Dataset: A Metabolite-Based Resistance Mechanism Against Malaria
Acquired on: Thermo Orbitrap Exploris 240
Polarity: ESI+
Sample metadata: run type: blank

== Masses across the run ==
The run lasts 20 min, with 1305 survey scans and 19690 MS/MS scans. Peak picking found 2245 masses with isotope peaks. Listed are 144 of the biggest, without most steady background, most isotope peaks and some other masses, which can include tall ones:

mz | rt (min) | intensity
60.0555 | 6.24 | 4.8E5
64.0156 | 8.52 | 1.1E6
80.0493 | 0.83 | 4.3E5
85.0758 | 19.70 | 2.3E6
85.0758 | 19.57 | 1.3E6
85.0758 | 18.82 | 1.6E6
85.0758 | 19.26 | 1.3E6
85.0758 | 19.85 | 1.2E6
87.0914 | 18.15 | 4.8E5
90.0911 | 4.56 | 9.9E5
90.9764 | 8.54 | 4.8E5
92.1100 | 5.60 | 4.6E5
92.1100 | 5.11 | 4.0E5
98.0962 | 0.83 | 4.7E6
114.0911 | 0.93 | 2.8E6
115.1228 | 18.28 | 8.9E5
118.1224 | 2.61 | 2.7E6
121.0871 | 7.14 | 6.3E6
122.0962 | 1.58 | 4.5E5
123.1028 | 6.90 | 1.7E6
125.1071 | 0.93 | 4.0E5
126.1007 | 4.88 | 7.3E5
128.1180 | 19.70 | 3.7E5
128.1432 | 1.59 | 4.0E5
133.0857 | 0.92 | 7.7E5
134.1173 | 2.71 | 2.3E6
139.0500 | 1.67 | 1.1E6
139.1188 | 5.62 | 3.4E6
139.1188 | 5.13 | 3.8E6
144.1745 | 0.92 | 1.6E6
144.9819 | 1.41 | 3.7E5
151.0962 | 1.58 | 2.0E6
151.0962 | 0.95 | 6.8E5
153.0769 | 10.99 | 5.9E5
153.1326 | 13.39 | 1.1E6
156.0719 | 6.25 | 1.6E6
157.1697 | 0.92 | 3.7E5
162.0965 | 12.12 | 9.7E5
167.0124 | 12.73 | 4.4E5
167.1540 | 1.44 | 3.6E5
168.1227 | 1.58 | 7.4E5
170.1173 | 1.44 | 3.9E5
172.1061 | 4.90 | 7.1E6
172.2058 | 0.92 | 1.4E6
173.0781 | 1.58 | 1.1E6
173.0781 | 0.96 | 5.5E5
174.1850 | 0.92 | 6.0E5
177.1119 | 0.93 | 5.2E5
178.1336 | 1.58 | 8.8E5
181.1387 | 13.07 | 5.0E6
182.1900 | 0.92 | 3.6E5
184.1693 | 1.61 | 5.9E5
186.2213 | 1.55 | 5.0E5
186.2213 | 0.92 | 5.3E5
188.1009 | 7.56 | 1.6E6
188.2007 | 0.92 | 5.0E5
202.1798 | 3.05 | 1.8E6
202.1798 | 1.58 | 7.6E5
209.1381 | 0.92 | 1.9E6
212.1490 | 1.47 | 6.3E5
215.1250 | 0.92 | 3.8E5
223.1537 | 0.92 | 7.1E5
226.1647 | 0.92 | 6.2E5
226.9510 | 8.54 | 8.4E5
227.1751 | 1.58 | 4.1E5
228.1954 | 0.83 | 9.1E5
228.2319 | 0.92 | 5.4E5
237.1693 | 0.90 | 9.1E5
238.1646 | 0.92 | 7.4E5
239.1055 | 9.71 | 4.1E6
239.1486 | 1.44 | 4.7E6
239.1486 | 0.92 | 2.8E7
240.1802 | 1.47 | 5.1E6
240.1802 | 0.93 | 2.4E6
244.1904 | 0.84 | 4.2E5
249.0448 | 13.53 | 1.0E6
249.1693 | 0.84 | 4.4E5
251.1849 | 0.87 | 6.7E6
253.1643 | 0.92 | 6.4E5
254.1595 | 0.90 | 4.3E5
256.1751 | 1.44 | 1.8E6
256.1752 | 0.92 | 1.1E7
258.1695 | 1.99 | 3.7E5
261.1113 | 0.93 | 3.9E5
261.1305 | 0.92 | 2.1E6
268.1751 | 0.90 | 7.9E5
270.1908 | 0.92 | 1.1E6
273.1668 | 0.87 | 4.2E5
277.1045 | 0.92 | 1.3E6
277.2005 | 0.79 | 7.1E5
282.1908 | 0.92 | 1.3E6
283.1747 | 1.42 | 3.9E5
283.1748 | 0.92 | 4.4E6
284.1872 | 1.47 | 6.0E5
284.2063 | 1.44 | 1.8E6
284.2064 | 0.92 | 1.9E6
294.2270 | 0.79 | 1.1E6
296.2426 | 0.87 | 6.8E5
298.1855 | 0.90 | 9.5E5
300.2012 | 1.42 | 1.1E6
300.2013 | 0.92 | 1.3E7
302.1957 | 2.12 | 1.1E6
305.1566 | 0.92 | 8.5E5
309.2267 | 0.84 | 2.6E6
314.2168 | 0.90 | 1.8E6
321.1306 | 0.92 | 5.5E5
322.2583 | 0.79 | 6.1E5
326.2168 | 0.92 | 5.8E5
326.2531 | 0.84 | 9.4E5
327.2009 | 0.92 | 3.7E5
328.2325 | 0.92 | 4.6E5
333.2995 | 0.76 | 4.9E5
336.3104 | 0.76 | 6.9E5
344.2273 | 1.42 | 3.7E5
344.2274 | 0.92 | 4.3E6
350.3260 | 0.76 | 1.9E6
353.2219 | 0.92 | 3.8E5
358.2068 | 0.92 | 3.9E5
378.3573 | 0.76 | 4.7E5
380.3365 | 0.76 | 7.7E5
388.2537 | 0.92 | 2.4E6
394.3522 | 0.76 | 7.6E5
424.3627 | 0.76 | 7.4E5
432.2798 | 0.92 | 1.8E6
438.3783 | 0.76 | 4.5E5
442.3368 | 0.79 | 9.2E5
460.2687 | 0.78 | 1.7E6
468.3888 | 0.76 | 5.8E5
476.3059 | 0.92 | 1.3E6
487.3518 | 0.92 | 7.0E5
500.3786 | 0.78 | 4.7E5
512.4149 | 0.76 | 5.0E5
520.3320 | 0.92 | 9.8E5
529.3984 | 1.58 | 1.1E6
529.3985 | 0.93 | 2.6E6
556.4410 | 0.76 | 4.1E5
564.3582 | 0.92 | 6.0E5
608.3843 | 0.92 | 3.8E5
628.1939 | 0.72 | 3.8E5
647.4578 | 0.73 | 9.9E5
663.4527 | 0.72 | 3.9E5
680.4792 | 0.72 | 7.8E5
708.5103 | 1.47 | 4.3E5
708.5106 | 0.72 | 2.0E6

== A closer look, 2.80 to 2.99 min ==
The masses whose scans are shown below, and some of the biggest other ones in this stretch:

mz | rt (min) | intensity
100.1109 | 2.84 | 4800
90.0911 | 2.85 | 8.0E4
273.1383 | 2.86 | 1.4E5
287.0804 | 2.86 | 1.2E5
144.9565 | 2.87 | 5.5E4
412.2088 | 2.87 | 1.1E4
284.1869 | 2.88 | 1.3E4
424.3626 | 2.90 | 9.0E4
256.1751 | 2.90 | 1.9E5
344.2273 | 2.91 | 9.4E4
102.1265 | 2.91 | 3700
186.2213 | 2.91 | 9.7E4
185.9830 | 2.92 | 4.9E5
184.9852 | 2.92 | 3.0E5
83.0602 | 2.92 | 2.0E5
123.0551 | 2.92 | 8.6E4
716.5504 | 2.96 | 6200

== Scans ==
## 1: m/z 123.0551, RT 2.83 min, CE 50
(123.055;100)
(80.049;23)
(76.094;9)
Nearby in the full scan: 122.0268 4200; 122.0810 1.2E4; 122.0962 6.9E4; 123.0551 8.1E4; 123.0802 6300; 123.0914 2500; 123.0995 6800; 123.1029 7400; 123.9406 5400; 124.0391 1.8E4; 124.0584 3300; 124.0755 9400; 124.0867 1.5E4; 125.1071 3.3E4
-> Ion C6H7N2O+, likely [M+H]+ of C6H6N2O; structure open. This scan alone may not settle the call.
Fragment ions: 80.049 C5H6N+ | 123.055 C6H7N2O+ (precursor)
Chance of each structure for C6H6N2O [M+H]+: Nicotinamide, NC(=O)c1cccnc1: 0.43 | Isonicotinamide, NC(=O)c1ccncc1: 0.13 | 4H-pyrrolo[1,2-e][1,2,5]oxadiazine, C1=NOc2cccn2C1: 0.06 | none of these: 0.38

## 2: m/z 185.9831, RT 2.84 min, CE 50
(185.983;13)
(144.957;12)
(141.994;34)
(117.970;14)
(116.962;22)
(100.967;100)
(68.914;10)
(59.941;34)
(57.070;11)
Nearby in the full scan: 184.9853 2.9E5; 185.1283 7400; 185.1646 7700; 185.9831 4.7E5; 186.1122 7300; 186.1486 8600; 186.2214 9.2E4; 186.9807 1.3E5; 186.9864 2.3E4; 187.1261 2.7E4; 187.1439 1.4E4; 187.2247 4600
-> Reads as inorganic or metal-containing ion.

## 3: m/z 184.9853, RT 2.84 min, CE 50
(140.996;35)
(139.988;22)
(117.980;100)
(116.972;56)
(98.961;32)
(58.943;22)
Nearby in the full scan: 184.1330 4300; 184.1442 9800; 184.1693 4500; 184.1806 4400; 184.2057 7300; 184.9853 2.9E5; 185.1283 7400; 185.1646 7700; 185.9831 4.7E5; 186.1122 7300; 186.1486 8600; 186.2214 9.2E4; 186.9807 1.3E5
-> Reads as inorganic or metal-containing ion.

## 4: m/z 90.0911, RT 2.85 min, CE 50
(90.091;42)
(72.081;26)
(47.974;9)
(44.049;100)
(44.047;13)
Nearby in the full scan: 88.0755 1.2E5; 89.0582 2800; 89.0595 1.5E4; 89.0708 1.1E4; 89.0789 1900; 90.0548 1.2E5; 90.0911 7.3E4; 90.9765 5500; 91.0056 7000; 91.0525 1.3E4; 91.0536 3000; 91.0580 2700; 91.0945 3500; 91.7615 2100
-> Ion C4H12NO+, likely [M+H]+ of C4H11NO; structure open. The spectrum may be mixed.
Fragment ions: 44.049 C2H6N+ | 72.081 C4H10N+ | 90.091 C4H12NO+ (precursor)
Chance of each structure for C4H11NO [M+H]+: Dimethylethanolamine, CN(C)CCO: 0.30 | 2-(ethylamino)ethanol, CCNCCO: 0.08 | none of these: 0.62

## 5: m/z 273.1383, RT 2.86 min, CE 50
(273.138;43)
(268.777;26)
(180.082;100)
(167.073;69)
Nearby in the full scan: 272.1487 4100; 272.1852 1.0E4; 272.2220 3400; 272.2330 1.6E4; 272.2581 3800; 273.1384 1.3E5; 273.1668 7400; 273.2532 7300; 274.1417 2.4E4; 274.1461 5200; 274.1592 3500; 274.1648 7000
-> Tentative composition C19H17N2+.
Fragment ions: 167.073 C12H9N+• | 180.082 C13H10N+ | 273.138 C19H17N2+ (precursor)
Chance of each structure for C19H16N2 [M+H]+: N,N'-diphenylbenzenecarboximidamide, c1ccc(N=C(Nc2ccccc2)c2ccccc2)cc1: 0.18 | N-(benzhydrylideneamino)aniline, c1ccc(NN=C(c2ccccc2)c2ccccc2)cc1: 0.04 | none of these: 0.78

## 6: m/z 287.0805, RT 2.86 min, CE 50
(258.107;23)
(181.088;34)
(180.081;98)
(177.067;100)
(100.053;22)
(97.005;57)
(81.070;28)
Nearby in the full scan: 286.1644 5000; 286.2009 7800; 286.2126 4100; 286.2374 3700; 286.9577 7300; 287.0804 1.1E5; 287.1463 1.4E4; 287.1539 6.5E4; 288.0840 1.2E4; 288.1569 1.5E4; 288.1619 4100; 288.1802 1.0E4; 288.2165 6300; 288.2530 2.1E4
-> Tentative composition C9H21O6P2+.
Fragment ions: 81.070 C6H9+ | 97.005 CH6O3P+ | 177.067 C7H14O3P+
Chance of each structure for C9H20O6P2 [M+H]+: CCC1(COP(C)(=O)OC)COP(C)(=O)OC1: 0.37 | none of these: 0.63

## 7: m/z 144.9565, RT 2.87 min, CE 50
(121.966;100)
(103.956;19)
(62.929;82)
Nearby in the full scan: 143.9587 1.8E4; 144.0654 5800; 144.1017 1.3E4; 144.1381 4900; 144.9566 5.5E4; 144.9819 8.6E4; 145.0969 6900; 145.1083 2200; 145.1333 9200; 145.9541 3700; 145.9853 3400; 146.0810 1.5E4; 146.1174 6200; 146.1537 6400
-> Reads as inorganic or metal-containing ion. The spectrum may be mixed.

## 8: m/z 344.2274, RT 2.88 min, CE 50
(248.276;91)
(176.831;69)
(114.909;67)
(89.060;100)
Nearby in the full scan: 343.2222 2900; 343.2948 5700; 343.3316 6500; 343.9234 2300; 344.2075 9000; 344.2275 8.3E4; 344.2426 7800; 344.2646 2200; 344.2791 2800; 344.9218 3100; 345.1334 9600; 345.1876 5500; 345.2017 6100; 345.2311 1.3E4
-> Tentatively heptaethylene glycol, OCCOCCOCCOCCOCCOCCOCCO or a related isomer (C14H30O8, [M+NH4]+). Much of the strong signal is not assigned to this ion.

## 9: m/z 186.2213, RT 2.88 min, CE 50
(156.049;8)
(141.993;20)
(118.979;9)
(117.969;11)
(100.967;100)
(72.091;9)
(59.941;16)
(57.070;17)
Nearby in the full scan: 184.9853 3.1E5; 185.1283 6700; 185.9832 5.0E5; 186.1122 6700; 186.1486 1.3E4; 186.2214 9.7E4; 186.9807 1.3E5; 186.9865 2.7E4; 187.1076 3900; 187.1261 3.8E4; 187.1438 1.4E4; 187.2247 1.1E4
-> Tentative composition C12H28N+. Much of the strong signal is not assigned to this ion. The spectrum may be mixed.

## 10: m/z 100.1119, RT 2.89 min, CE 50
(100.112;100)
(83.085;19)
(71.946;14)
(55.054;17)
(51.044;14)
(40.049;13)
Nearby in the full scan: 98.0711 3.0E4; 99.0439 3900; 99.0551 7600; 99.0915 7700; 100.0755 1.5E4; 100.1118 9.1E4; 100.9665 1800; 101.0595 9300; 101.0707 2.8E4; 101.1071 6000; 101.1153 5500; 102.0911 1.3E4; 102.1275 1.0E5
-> Ion formula C6H14N+; adduct and structure open.

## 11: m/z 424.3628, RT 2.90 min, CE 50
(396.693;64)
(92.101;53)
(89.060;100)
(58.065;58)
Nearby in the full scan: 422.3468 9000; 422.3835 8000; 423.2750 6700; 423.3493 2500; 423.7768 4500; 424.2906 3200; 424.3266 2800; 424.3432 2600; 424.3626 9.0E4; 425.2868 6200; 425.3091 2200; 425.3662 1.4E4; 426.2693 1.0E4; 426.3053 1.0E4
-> Tentative composition C22H50NO6+. This scan alone may not settle the call.

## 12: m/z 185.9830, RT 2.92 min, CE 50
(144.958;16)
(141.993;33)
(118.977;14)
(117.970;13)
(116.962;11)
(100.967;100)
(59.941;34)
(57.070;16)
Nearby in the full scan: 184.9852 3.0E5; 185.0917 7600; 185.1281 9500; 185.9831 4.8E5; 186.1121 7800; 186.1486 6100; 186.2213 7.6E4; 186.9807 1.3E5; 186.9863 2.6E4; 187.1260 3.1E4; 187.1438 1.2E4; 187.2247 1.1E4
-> Reads as inorganic or metal-containing ion.

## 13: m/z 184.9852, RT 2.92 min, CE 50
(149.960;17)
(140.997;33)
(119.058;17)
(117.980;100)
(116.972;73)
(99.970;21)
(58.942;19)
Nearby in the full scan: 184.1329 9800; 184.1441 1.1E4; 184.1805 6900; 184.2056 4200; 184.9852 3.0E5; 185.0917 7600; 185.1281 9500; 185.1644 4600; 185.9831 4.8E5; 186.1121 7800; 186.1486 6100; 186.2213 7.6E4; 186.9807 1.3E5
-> Reads as inorganic or metal-containing ion.

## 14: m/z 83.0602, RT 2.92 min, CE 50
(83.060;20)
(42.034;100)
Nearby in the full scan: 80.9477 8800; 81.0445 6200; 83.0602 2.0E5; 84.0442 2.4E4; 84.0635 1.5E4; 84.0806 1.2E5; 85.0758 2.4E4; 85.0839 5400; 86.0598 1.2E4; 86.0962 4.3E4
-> Ion formula C4H7N2+; adduct and structure open. This scan alone may not settle the call.
Fragment ions: 42.034 C2H4N+ | 83.060 C4H7N2+ (precursor)

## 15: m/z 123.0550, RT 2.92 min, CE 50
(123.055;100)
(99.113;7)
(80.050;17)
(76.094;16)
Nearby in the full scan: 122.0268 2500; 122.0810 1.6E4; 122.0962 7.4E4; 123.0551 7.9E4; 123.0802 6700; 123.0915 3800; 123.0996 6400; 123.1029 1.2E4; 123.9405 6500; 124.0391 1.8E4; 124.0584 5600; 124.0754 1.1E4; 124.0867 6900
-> Ion C6H7N2O+, likely [M+H]+ of C6H6N2O; structure open.

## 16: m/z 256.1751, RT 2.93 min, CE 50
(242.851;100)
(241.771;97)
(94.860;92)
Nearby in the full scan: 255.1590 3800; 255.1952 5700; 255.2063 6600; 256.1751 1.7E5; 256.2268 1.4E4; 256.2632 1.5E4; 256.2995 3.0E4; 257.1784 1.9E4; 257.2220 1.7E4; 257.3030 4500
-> Ion formula C10H26NO6+; adduct and structure open. This ion alone may not settle the call. Much of the strong signal is not assigned to this ion.

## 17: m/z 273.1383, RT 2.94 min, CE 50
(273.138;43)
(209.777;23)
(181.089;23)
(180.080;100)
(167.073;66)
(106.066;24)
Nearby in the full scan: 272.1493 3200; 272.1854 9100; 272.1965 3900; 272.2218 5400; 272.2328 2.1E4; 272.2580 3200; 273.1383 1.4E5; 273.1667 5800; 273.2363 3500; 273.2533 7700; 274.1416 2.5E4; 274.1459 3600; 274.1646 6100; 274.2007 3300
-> Tentative composition C19H17N2+.
Fragment ions: 106.066 C7H8N+ | 167.073 C12H9N+• | 180.080 C13H10N+ | 181.089 C13H11N+• | 273.138 C19H17N2+ (precursor)

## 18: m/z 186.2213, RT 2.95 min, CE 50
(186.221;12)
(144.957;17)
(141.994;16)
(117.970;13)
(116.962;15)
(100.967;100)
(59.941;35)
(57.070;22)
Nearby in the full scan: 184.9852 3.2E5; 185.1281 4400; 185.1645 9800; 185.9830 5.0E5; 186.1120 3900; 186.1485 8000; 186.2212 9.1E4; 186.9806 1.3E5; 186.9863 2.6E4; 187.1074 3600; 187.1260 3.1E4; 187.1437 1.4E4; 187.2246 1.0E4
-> Tentative composition C12H28N+. Much of the strong signal is not assigned to this ion. The spectrum may be mixed.

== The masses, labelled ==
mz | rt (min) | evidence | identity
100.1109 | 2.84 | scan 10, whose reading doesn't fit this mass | unknown
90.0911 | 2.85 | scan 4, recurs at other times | probably C4H11NO [M+H]+ (the spectrum may be mixed) (perhaps background, or a peak's tail)
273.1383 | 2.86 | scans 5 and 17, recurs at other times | tentatively C19H17N2+ (perhaps background, or a peak's tail)
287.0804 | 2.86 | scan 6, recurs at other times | tentatively C9H21O6P2+ (perhaps background, or a peak's tail)
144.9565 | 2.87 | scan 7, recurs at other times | probably an inorganic or metal-containing ion (perhaps background, or a peak's tail)
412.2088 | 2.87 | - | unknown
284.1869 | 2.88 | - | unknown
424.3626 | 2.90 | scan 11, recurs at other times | tentatively C22H50NO6+ (perhaps background, or a peak's tail)
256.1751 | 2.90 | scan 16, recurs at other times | probably C10H26NO6+ (the spectrum may be mixed) (perhaps background, or a peak's tail)
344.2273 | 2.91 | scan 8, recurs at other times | tentatively heptaethylene glycol or an isomer, C14H30O8 [M+NH4]+ (the spectrum may be mixed), usually a lab contaminant (perhaps background, or a peak's tail)
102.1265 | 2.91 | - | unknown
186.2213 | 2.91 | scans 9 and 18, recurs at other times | tentatively C12H28N+ (the spectrum may be mixed) (perhaps background, or a peak's tail)
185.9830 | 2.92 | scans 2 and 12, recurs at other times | probably an inorganic or metal-containing ion (perhaps background, or a peak's tail)
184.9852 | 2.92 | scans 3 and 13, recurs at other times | probably an inorganic or metal-containing ion (perhaps background, or a peak's tail)
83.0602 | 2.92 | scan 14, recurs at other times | probably C4H7N2+ (perhaps background, or a peak's tail)
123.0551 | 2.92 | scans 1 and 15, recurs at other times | probably C6H6N2O [M+H]+ (perhaps background, or a peak's tail)
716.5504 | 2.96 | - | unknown